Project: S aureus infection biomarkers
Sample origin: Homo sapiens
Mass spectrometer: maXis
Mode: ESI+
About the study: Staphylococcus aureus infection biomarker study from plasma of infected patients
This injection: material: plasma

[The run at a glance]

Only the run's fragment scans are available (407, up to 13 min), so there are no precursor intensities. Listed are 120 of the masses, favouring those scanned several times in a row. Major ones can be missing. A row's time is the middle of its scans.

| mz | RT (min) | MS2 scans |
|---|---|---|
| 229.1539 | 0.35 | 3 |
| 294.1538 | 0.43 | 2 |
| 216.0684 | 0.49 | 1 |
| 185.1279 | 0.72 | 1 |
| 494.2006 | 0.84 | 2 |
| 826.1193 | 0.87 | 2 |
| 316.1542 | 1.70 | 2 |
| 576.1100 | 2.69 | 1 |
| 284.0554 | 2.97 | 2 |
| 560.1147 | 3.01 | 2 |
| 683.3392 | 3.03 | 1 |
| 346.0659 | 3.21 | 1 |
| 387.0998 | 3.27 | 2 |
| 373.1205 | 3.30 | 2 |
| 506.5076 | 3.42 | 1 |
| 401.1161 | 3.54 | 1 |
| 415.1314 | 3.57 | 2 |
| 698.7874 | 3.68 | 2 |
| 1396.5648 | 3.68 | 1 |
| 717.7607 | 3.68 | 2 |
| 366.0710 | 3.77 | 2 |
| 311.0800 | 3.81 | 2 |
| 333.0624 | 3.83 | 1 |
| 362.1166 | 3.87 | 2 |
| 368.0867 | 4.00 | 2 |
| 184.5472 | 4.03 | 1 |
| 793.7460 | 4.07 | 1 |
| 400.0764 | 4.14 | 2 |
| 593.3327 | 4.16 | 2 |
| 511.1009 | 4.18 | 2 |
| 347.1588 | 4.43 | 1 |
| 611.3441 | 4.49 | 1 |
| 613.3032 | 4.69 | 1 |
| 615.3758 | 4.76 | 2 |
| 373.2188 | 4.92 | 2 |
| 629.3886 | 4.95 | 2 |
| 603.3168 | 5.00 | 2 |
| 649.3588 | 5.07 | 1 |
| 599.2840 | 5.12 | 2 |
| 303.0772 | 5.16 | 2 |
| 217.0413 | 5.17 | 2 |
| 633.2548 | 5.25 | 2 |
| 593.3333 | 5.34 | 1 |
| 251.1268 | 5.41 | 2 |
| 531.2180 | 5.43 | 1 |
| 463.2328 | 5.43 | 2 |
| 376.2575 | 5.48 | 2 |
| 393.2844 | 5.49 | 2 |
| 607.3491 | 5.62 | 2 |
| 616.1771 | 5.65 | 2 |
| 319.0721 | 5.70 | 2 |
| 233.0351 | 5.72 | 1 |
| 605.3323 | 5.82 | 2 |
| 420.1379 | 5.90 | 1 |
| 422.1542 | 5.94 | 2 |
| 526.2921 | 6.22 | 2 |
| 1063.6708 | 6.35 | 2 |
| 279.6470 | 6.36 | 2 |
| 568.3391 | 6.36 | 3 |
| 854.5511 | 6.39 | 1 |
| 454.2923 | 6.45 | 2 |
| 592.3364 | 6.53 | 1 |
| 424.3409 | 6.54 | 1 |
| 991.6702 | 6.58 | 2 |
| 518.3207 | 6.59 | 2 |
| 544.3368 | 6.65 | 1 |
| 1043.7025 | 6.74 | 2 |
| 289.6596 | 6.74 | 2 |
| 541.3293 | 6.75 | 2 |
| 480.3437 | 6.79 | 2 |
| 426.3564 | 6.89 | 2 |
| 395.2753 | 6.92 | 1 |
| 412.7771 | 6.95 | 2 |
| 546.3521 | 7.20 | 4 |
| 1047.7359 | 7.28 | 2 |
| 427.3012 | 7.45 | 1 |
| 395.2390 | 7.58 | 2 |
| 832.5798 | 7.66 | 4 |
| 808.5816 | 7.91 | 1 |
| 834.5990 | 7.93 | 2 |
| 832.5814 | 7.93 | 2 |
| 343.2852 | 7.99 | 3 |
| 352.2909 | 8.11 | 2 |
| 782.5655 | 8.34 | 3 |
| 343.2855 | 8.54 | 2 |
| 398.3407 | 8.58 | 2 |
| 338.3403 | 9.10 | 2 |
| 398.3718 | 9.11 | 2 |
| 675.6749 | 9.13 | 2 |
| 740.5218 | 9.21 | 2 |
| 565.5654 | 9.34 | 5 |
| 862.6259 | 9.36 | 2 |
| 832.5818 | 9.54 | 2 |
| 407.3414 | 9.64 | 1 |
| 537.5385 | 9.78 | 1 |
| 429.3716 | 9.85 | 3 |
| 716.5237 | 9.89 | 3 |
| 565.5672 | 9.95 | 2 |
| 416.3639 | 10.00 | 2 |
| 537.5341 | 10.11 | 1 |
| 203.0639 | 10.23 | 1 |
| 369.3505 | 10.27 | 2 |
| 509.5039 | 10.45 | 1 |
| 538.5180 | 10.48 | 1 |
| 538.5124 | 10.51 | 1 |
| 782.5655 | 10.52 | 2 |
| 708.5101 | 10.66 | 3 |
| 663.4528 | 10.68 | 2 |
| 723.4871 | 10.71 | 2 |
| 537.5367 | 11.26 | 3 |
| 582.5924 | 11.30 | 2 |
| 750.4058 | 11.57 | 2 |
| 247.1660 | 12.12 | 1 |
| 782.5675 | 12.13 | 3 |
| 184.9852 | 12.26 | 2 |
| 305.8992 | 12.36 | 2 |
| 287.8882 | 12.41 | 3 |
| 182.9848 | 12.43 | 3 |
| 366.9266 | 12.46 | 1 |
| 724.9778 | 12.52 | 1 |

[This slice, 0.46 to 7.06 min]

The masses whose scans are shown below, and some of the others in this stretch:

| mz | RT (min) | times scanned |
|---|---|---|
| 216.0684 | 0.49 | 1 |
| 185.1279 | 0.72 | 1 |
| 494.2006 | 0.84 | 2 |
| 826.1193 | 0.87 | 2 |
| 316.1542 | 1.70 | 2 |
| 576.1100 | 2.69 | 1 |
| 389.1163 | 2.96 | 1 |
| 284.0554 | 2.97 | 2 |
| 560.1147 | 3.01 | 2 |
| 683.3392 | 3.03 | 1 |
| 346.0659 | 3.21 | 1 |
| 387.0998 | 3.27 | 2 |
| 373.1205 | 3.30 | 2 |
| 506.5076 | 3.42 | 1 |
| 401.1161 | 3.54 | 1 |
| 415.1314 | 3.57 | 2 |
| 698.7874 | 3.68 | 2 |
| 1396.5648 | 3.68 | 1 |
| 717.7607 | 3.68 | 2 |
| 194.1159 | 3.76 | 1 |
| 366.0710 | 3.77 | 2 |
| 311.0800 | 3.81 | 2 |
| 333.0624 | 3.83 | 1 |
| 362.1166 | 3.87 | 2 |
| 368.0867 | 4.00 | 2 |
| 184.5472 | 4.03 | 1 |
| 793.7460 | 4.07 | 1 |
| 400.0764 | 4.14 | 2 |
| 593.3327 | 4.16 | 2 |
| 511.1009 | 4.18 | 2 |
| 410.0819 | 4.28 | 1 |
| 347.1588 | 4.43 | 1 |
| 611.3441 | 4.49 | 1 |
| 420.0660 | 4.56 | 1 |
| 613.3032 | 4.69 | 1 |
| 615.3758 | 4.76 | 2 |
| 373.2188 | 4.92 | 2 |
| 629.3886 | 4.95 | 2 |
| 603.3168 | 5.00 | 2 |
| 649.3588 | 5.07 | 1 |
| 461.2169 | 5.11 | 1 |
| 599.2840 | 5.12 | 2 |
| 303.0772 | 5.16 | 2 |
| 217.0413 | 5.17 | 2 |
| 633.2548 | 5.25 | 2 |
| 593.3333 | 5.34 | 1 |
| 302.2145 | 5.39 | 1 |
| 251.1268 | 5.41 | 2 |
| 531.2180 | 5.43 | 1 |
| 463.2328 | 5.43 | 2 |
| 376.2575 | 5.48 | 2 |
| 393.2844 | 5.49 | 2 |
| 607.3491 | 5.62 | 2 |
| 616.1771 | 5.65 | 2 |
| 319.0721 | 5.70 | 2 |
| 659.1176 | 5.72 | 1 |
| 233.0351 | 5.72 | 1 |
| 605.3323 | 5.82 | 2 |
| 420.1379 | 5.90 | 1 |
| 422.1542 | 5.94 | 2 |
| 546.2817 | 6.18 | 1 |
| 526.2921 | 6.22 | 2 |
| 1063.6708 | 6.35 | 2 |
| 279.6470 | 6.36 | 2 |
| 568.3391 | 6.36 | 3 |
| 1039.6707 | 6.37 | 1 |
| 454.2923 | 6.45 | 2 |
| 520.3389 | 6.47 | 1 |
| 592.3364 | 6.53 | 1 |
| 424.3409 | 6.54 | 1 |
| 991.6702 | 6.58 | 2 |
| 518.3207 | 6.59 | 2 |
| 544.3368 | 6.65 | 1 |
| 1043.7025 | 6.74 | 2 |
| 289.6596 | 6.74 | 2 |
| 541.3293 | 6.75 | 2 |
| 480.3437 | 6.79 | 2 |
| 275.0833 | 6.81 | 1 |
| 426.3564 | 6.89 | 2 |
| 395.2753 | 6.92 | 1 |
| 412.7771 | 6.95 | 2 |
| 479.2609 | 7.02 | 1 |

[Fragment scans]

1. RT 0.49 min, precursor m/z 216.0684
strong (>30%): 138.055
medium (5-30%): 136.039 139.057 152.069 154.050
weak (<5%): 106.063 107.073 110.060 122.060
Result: Tentatively 3,4-dimethoxy-2-(methylsulfinylmethyl)pyridine, COc1ccnc(CS(C)=O)c1OC (C9H13NO3S, [M+H]+). Estimated probability 0.58. Likely class: Pyridines and derivatives.
Fragment ions:
110.060: C6H8NO+ (loss of C3H6O2S)
136.039: C7H6NO2+
138.055: C7H8NO2+ (loss of C2H6OS)
152.069: C8H10NO2+ (loss of CH4OS)
154.050: C7H8NO3+ (loss of C2H6S)
Ranked candidates for C9H13NO3S [M+H]+:
3,4-dimethoxy-2-(methylsulfinylmethyl)pyridine, COc1ccnc(CS(C)=O)c1OC 58%
not listed 42%

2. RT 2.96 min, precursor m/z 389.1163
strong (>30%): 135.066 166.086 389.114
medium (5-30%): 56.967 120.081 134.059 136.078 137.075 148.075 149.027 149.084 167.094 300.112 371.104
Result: Ion C19H21N2O5S+, likely [M+H]+ of C19H20N2O5S; structure open. Estimated probability 0.98. Likely class: Phenol ethers.
Fragment ions:
120.081: C8H10N+
134.059: C8H8NO+
148.075: C9H10NO+
149.027: C5H9O3S+
166.086: C9H12NO2+
167.094: C9H13NO2+•
371.104: C19H19N2O4S+ (loss of H2O)
389.114: C19H21N2O5S+ precursor
Ranked candidates for C19H20N2O5S [M+H]+:
O=C1NC(=O)C(Cc2ccc(OCCc3ccc(C(O)CO)cn3)cc2)S1 (in silico) 11%
CC(O)c1ccc(C(O)COc2ccc(CC3SC(=O)NC3=O)cc2)nc1 10%
O=C1NC(=O)C(Cc2ccc(OCC(O)c3ccc(CCO)cn3)cc2)S1 (in silico) 5%
not listed 74%

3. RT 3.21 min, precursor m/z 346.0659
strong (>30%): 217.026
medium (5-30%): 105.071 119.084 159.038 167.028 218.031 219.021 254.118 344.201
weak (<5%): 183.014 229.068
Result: Level 4: C16H13FN3O3S+.
Fragment ions:
159.038: C6H8FN2S+ (loss of C10H5NO3)
219.021: C10H7N2O2S+ (loss of C6H6FNO)
229.068: C14H13OS+ (loss of C2FN3O2)

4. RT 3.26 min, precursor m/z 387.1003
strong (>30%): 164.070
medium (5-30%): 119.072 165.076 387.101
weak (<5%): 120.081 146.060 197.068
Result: Tentatively O=C(O)Cc1ccc(CCOc2ccc(CC3SC(=O)NC3=O)cc2)nc1 (C19H18N2O5S, [M+H]+). Estimated probability 0.65. Likely class: Phenol ethers.
Fragment ions:
146.060: C9H8NO+
164.070: C9H10NO2+
387.101: C19H19N2O5S+ precursor
Ranked candidates for C19H18N2O5S [M+H]+:
O=C(O)Cc1ccc(CCOc2ccc(CC3SC(=O)NC3=O)cc2)nc1 65%
not listed 35%

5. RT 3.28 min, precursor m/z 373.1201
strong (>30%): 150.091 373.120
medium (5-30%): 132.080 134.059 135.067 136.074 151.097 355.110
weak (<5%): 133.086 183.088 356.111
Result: Likely Hydroxypioglitazone, CC(O)c1ccc(CCOc2ccc(CC3SC(=O)NC3=O)cc2)nc1 (C19H20N2O4S, [M+H]+). Estimated probability 0.82. Likely class: Phenol ethers.
Fragment ions:
132.080: C9H10N+
134.059: C8H8NO+
135.067: C8H9NO+•
136.074: C8H10NO+ from *Cc1ccc(C(C)O)cn1
150.091: C9H12NO+ from *CCc1ccc(C(C)O)cn1
355.110: C19H19N2O3S+ (loss of H2O)
373.120: C19H21N2O4S+ precursor
Ranked candidates for C19H20N2O4S [M+H]+:
Hydroxypioglitazone, CC(O)c1ccc(CCOc2ccc(CC3SC(=O)NC3=O)cc2)nc1 82%
CCc1ccc(C(O)COc2ccc(CC3SC(=O)NC3=O)cc2)nc1 6%
not listed 12%

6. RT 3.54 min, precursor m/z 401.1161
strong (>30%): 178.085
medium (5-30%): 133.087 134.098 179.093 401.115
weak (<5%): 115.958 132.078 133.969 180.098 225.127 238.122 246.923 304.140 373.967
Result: Tentative formulas, best first: C20H21N2O5S+, score 0.40. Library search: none. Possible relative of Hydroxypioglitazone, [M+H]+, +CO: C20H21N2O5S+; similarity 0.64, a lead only.

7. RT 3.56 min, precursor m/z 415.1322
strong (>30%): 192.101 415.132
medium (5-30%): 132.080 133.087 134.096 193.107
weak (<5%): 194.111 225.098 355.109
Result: [M+H]+ of C21H22N2O5S; a weak lead is CC1(c2ccc(CCOc3ccc(CC4SC(=O)NC4=O)cc3)nc2)OCCO1 or something close to it. Estimated probability 0.51. Likely class: Phenol ethers.
Fragment ions:
132.080: C9H10N+
134.096: C9H12N+
192.101: C11H14NO2+
415.132: C21H23N2O5S+ precursor

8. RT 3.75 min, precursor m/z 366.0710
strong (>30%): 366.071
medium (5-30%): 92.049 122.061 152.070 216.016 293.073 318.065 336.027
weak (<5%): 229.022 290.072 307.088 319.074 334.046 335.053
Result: Ion formula C16H14F2N3O3S+; adduct and structure open. Estimated probability 0.97.
Fragment ions:
152.070: C8H10NO2+
290.072: C14H10F2N3O2+ (loss of C2H4OS)
307.088: C15H13F2N2O3+ (loss of CHNS)
319.074: C15H11F2N3O3+•
334.046: C15H10F2N3O2S+ (loss of CH4O)
335.053: C15H11F2N3O2S+•
366.071: C16H14F2N3O3S+ precursor

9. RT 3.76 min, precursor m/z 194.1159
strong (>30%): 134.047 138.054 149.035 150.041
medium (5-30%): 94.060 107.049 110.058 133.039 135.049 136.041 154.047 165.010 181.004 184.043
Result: Best ion formula, uncertain: C11H16NO2+. A better scan would help confirm this. Some main peaks are unassigned, so the spectrum may be mixed.

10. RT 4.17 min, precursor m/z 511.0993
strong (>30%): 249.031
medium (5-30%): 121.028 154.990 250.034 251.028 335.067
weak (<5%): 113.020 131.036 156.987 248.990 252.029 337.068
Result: Ion C23H24ClO11+, likely [M+H]+ of C23H23ClO11; structure open. Estimated probability 0.96.
Fragment ions:
121.028: C7H5O2+
154.990: C7H4ClO2+
249.031: C13H10ClO3+
335.067: C17H16ClO5+ (loss of C6H8O6)

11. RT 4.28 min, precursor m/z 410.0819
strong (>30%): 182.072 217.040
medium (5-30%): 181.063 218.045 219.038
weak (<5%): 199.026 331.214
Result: Best ion formula, uncertain: C19H21ClNO5S+. Estimated probability 0.60. Likely class: Benzene and substituted derivatives.
Fragment ions:
181.063: C7H14ClO3+
182.072: C10H13ClN+
217.040: C13H10ClO+ (loss of C6H11NO4S)

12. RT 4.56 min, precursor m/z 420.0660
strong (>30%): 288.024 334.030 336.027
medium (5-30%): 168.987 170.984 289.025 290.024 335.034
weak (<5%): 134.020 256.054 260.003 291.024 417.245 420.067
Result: Precursor loses C5H8O4 to 288.024. Tentative formulas, best first: C15H16F2N3O7S+, score 0.11. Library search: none.

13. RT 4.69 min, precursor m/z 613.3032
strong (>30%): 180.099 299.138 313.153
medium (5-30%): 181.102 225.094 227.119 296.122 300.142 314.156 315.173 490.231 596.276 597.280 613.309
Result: Ion C35H41N4O6+, likely [M+H]+ of C35H40N4O6; structure open. Estimated probability 0.81. Likely class: Tetrapyrroles and derivatives.
Fragment ions:
296.122: C13H18N3O5+
299.138: C17H19N2O3+
313.153: C18H21N2O3+
315.173: C23H23O+
490.231: C28H32N3O5+ (loss of C7H9NO)
596.276: C35H38N3O6+ (loss of NH3)
Ranked candidates for C35H40N4O6 [M+H]+:
C=CC1=C(C)C(=Cc2[nH]c(Cc3[nH]c(C=C4NC(=O)C(C)=C4C=C)c(C)c3CCC(=O)OC)c(CCC(=O)OC)c2C)NC1=O 47%
C=CC1=C(C)C(=O)NC1=Cc1[nH]c(Cc2[nH]c(C=C3NC(=O)C(C)=C3C=C)c(C)c2CCC(=O)OC)c(CCC(=O)OC)c1C 7%
not listed 46%

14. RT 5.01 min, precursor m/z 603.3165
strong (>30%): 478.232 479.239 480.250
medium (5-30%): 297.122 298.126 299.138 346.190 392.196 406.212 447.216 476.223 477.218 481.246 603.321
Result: Ion C34H43N4O6+, likely [M+H]+ of C34H42N4O6; structure open. Estimated probability 0.95. Likely class: Tetrapyrroles and derivatives.
Fragment ions:
297.122: C17H17N2O3+
299.138: C17H19N2O3+
346.190: C22H24N3O+
392.196: C23H26N3O3+
406.212: C24H28N3O3+ (loss of C10H15NO3)
447.216: C28H31O5+ (loss of C6H12N4O)
476.223: C32H30NO3+
477.218: C31H29N2O3+
478.232: C27H32N3O5+ (loss of C7H11NO)
479.239: C29H35O6+ (loss of C5H8N4)
603.321: C34H43N4O6+ precursor

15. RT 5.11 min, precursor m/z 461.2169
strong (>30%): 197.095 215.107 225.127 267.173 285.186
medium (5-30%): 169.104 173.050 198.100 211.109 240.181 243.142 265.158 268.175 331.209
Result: Ion C25H33O8+, likely [M+H]+ of C25H32O8; structure open. Estimated probability 0.84.
Fragment ions:
197.095: C14H13O+
215.107: C14H15O2+
225.127: C16H17O+
265.158: C19H21O+ (loss of C6H12O7)
267.173: C19H23O+ (loss of C6H10O7)
285.186: C19H25O2+ (loss of C6H8O6)

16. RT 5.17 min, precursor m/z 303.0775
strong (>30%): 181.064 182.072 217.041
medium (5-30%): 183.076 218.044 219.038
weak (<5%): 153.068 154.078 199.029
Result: Best ion formula, uncertain: C17H16ClO3+. Estimated probability 0.77.
Fragment ions:
153.068: C12H9+ (loss of C5H7ClO3)
181.064: C13H9O+ (loss of C4H7ClO2)
182.072: C13H10O+•
217.041: C13H10ClO+ (loss of C4H6O2)

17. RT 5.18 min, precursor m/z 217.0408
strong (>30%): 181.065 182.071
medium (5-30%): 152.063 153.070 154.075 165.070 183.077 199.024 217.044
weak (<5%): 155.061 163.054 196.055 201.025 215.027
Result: Ion formula C13H10ClO+; adduct and structure open. Estimated probability 0.98.
Fragment ions:
153.070: C12H9+ (loss of CHClO)
165.070: C13H9+ (loss of HClO)
181.065: C13H9O+ (loss of HCl)
182.071: C13H10O+•

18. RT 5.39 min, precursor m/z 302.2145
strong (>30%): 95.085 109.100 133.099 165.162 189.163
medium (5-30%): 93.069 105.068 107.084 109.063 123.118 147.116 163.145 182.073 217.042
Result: Low-mass fragments fit 95.085 C7H11+. Formula: undetermined. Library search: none.

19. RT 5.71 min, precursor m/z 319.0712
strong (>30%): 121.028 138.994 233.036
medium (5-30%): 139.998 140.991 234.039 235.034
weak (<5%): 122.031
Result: [M+H]+ of Fenofibric acid (C17H15ClO4); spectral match. CC(C)(Oc1ccc(C(=O)c2ccc(Cl)cc2)cc1)C(=O)O.
Fragment ions:
121.028: C7H5O2+ (loss of C10H11ClO2)
138.994: C7H4ClO+ from *C(=O)c1ccc(Cl)cc1
233.036: C13H10ClO2+ from *Oc1ccc(C(=O)c2ccc(Cl)cc2)cc1

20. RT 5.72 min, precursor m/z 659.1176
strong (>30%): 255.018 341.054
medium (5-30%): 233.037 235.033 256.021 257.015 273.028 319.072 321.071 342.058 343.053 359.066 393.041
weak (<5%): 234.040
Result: Elutes with scan 19, and the two masses fit one molecule, C17H15ClO4, as [M+H]+ there and [2M+Na]+ here. So this ion is probably C34H30Cl2NaO8+.
Fragment ions:
235.033: C7H13ClNaO5+

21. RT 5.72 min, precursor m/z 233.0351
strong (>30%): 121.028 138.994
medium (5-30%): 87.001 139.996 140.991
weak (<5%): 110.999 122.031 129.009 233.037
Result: Ion C13H10ClO2+, likely [M+H]+ of C13H9ClO2; structure open. Estimated probability 0.96. Likely class: Benzene and substituted derivatives.
Fragment ions:
110.999: C6H4Cl+ (loss of C7H6O2)
121.028: C7H5O2+ (loss of C6H5Cl)
138.994: C7H4ClO+ (loss of C6H6O)
233.037: C13H10ClO2+ precursor
Ranked candidates for C13H9ClO2 [M+H]+:
4-Chloro-4'-hydroxybenzophenone, O=C(c1ccc(O)cc1)c1ccc(Cl)cc1 7%
(4-chlorophenyl)-(2-hydroxyphenyl)methanone, O=C(c1ccc(Cl)cc1)c1ccccc1O 4%
not listed 89%

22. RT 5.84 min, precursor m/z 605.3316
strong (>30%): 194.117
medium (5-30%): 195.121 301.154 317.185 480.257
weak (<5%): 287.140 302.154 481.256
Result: Ion C34H45N4O6+, likely [M+H]+ of C34H44N4O6; structure open. Estimated probability 0.98. Likely class: Tetrapyrroles and derivatives.
Fragment ions:
194.117: C11H16NO2+
301.154: C17H21N2O3+
302.154: C21H20NO+
317.185: C18H25N2O3+

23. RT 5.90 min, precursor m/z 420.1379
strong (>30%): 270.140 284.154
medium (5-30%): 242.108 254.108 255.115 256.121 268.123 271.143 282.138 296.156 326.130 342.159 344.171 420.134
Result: [M+H]+ of C20H22FN3O4S; a weak lead is Cc1cc(-c2ccc(N3CC(CO)OC3=O)cc2F)cnc1N1CCS(=O)CC1 or something close to it. Estimated probability 0.50.
Fragment ions:
242.108: C14H13FN3+ (loss of C6H10O4S)
254.108: C15H13FN3+ (loss of C5H10O4S)
268.123: C16H15FN3+ (loss of C4H8O4S)
270.140: C16H17FN3+ (loss of C4H6O4S)
282.138: C17H17FN3+ (loss of C3H6O4S)
284.154: C17H19FN3+ (loss of C3H4O4S)
296.156: C18H19FN3+ (loss of C2H4O4S)
342.159: C19H21FN3O2+ (loss of CH2O2S)
420.134: C20H23FN3O4S+ precursor
Ranked candidates for C20H22FN3O4S [M+H]+:
Cc1cc(-c2ccc(N3CC(CO)OC3=O)cc2F)cnc1N1CCS(=O)CC1 27%
Cc1cc(-c2ccc(N3CC(C)OC3=O)cc2F)cnc1N1CCS(=O)(=O)CC1 6%
not listed 67%

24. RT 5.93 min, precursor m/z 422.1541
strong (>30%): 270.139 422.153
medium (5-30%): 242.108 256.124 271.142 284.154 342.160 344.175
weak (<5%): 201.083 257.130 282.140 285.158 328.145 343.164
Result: [M+H]+ of C20H24FN3O4S; a weak lead is CC(C)c1nc(N(C)S(C)(=O)=O)nc(-c2ccc(F)cc2)c1C=CC1OCCO1 or something close to it. Estimated probability 0.52.
Fragment ions:
201.083: C12H10FN2+
242.108: C14H13FN3+ (loss of C6H12O4S)
256.124: C15H15FN3+ (loss of C5H10O4S)
270.139: C16H17FN3+ (loss of C4H8O4S)
284.154: C17H19FN3+ (loss of C3H6O4S)
342.160: C19H21FN3O2+ (loss of CH4O2S)
344.175: C19H23FN3O2+ (loss of CH2O2S)
422.153: C20H25FN3O4S+ precursor

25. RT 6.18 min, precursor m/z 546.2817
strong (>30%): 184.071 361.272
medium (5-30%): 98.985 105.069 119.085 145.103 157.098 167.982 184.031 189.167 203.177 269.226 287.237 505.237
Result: Best ion formula, uncertain: C26H45NO9P+. Estimated probability 0.79.
Fragment ions:
98.985: H4O4P+
105.069: C8H9+
119.085: C9H11+
269.226: C20H29+
287.237: C20H31O+
361.272: C23H37O3+ (loss of C3H8NO6P)

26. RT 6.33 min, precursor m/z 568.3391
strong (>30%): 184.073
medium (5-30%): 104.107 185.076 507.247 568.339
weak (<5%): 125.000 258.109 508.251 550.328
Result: lysophosphatidylcholine; LPC 22:6; C30H50NO7P; [M+H]+.
Fragment ions:
104.107: C5H14NO+
125.000: C2H6O4P+
184.073: C5H15NO4P+
568.339: C30H51NO7P+ precursor

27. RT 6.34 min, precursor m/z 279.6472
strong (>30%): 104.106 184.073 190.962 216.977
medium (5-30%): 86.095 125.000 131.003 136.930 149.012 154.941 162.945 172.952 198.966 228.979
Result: Formula: undetermined. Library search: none.

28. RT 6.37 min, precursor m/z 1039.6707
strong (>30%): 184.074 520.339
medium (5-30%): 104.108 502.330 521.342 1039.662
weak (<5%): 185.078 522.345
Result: Best ion formula, uncertain: C52H101N2O14P2+. A better scan would help confirm this. Some main peaks are unassigned, so the spectrum may be mixed.

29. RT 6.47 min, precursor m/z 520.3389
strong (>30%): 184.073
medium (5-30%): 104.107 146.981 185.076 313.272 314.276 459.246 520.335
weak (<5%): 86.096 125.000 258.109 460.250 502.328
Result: Tentatively the lipid LPC 18:2 (C26H50NO7P, [M+H]+). Estimated probability 0.54.
Fragment ions:
104.107: C5H14NO+
125.000: C2H6O4P+
184.073: C5H15NO4P+
313.272: C19H37O3+
520.335: C26H51NO7P+ precursor

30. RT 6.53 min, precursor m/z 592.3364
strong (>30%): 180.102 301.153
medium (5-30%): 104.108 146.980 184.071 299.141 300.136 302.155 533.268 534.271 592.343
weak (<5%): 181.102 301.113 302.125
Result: Tentatively the lipid LPC 22:5 (C30H52NO7P, [M+Na]+). Estimated probability 0.60.
Fragment ions:
180.102: C10H14NO2+

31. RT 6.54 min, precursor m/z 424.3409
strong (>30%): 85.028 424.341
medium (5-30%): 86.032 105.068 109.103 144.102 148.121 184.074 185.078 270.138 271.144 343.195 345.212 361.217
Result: Ion formula C25H46NO4+; adduct and structure open.

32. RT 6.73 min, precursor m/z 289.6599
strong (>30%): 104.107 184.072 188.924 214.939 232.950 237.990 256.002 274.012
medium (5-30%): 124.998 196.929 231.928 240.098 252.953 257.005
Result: Formula: undetermined. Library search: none.

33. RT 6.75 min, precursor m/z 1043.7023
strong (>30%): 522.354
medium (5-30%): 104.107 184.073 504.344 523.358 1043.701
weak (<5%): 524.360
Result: Ion formula C52H105N2O14P2+; adduct and structure open. Some main peaks are unassigned, so the spectrum may be mixed.

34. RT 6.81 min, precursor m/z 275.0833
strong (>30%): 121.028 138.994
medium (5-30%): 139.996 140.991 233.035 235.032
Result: Tentatively (4-chlorophenyl)-(4-propan-2-yloxyphenyl)methanone, CC(C)Oc1ccc(C(=O)c2ccc(Cl)cc2)cc1 (C16H15ClO2, [M+H]+). Estimated probability 0.55.
Fragment ions:
121.028: C7H5O2+ (loss of C9H11Cl)
138.994: C7H4ClO+ (loss of C9H12O)
233.035: C13H10ClO2+ (loss of C3H6)
Ranked candidates for C16H15ClO2 [M+H]+:
(4-chlorophenyl)-(4-propan-2-yloxyphenyl)methanone, CC(C)Oc1ccc(C(=O)c2ccc(Cl)cc2)cc1 55%
(3-chlorophenyl)-(4-propan-2-yloxyphenyl)methanone, CC(C)Oc1ccc(C(=O)c2cccc(Cl)c2)cc1 15%
(2-chlorophenyl)-(4-propan-2-yloxyphenyl)methanone, CC(C)Oc1ccc(C(=O)c2ccccc2Cl)cc1 12%
not listed 18%

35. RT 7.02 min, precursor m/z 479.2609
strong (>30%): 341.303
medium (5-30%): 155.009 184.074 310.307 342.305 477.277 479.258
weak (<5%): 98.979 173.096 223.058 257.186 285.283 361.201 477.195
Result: Ion formula C24H40NaO8+; adduct and structure open. Another ion of the same compound would help confirm this. Some main peaks are unassigned, so the spectrum may be mixed.

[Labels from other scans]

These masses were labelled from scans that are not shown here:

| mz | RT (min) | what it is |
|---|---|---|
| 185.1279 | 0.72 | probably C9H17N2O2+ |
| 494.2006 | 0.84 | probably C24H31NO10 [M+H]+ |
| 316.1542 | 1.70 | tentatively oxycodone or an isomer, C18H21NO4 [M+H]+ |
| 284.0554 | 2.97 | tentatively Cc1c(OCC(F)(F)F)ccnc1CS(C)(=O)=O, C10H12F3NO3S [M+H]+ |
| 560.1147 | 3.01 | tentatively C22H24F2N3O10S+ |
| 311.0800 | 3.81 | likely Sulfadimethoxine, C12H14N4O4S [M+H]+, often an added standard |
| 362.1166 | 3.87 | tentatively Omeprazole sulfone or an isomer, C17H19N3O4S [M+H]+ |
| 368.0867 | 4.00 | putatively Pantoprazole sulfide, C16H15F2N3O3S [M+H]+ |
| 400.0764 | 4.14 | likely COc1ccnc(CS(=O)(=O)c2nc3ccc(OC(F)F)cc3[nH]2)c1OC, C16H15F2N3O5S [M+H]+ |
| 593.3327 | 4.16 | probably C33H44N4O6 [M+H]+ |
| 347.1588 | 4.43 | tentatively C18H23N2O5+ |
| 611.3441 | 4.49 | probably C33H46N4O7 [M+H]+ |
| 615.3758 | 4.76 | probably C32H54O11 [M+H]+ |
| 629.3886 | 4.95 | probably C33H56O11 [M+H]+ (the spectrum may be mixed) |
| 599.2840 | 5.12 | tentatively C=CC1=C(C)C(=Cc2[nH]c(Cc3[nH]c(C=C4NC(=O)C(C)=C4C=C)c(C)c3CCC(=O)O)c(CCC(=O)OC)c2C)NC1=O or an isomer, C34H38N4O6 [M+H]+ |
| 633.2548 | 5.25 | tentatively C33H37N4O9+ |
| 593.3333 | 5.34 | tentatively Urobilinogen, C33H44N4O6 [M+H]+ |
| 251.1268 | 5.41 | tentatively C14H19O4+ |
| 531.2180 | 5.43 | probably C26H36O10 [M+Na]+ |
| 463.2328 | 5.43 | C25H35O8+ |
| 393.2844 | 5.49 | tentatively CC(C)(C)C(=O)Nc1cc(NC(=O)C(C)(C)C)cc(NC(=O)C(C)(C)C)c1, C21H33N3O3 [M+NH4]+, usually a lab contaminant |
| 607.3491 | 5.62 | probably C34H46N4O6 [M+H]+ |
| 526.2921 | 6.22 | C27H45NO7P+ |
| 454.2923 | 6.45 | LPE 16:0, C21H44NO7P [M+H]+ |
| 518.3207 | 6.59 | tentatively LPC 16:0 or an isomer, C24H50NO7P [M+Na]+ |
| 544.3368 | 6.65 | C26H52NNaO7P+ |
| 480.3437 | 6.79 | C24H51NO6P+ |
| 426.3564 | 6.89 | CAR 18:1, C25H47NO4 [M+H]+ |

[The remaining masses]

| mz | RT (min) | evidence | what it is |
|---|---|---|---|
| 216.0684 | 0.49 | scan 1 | tentatively 3,4-dimethoxy-2-(methylsulfinylmethyl)pyridine, C9H13NO3S [M+H]+ |
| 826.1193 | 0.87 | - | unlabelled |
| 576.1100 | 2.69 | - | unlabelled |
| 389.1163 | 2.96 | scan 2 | probably C19H20N2O5S [M+H]+ |
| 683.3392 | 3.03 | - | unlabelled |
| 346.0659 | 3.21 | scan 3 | C16H13FN3O3S+ |
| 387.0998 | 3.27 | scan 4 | tentatively O=C(O)Cc1ccc(CCOc2ccc(CC3SC(=O)NC3=O)cc2)nc1, C19H18N2O5S [M+H]+ |
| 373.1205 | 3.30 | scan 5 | likely Hydroxypioglitazone, C19H20N2O4S [M+H]+ |
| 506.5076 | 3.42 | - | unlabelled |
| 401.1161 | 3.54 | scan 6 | unlabelled |
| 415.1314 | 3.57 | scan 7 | tentatively CC1(c2ccc(CCOc3ccc(CC4SC(=O)NC4=O)cc3)nc2)OCCO1 or an isomer, C21H22N2O5S [M+H]+ |
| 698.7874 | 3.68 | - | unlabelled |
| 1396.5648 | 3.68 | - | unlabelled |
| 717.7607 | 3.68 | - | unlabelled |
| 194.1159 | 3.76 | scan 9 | tentatively C11H16NO2+ (the spectrum may be mixed) |
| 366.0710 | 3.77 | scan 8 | C16H14F2N3O3S+ |
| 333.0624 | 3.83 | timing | probably [M+Na]+ of the molecule that gives 311.0800 (likely Sulfadimethoxine), often an added standard |
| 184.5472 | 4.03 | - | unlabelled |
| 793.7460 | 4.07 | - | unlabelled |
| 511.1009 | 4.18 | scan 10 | probably C23H23ClO11 [M+H]+ |
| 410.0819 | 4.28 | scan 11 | tentatively C19H21ClNO5S+ |
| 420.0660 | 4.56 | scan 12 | unlabelled |
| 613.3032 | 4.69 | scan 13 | probably C35H40N4O6 [M+H]+ |
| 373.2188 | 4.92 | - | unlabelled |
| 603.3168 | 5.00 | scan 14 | probably C34H42N4O6 [M+H]+ |
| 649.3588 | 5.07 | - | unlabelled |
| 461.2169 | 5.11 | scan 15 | probably C25H32O8 [M+H]+ |
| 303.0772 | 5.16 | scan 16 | tentatively C17H16ClO3+ |
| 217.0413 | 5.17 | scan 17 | C13H10ClO+ |
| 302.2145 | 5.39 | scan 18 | unlabelled |
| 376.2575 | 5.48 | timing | probably [M+H]+ of the molecule that gives 393.2844 (C21H33N3O3), usually a lab contaminant |
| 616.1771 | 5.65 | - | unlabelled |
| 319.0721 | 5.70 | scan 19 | putatively Fenofibric acid, C17H15ClO4 [M+H]+ |
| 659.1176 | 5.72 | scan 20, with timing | probably [2M+Na]+ of the molecule that gives 319.0721 (putatively Fenofibric acid) |
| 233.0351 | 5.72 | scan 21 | probably C13H9ClO2 [M+H]+ |
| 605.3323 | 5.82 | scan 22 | probably C34H44N4O6 [M+H]+ |
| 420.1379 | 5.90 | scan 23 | tentatively Cc1cc(-c2ccc(N3CC(CO)OC3=O)cc2F)cnc1N1CCS(=O)CC1 or an isomer, C20H22FN3O4S [M+H]+ |
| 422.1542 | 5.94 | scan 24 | tentatively CC(C)c1nc(N(C)S(C)(=O)=O)nc(-c2ccc(F)cc2)c1C=CC1OCCO1 or an isomer, C20H24FN3O4S [M+H]+ |
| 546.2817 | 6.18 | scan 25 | tentatively C26H45NO9P+ |
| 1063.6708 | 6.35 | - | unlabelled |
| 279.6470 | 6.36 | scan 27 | unlabelled |
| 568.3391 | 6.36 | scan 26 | LPC 22:6, C30H50NO7P [M+H]+ |
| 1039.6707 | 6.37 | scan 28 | tentatively C52H101N2O14P2+ (the spectrum may be mixed) |
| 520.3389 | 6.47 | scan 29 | tentatively LPC 18:2, C26H50NO7P [M+H]+ |
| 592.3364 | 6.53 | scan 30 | tentatively LPC 22:5, C30H52NO7P [M+Na]+ |
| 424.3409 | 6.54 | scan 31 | probably C25H46NO4+ |
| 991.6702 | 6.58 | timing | probably [2M+H]+ of the molecule that gives 518.3207 (tentatively LPC 16:0 or an isomer) |
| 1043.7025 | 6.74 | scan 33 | probably C52H105N2O14P2+ (the spectrum may be mixed) |
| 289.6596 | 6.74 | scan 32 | unlabelled |
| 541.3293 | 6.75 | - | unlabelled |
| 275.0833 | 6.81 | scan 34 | tentatively (4-chlorophenyl)-(4-propan-2-yloxyphenyl)methanone, C16H15ClO2 [M+H]+ |
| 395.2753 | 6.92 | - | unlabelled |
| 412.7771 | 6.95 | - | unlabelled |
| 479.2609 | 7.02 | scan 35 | probably C24H40NaO8+ (the spectrum may be mixed) |

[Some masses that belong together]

- At 3.81 min, 2 masses probably come from one molecule, likely Sulfadimethoxine (C12H14N4O4S), often an added standard: 311.0800 [M+H]+ and 333.0624 [M+Na]+.
- At 5.49 min, 2 masses probably come from one molecule, tentatively CC(C)(C)C(=O)Nc1cc(NC(=O)C(C)(C)C)cc(NC(=O)C(C)(C)C)c1 (C21H33N3O3), usually a lab contaminant: 393.2844 [M+NH4]+ and 376.2575 [M+H]+.
- At 5.70 min, 2 masses probably come from one molecule, putatively Fenofibric acid (C17H15ClO4): 319.0721 [M+H]+ and 659.1176 [2M+Na]+.
- At 6.59 min, 2 masses probably come from one molecule, tentatively LPC 16:0 or an isomer (C24H50NO7P): 518.3207 [M+Na]+ and 991.6702 [2M+H]+.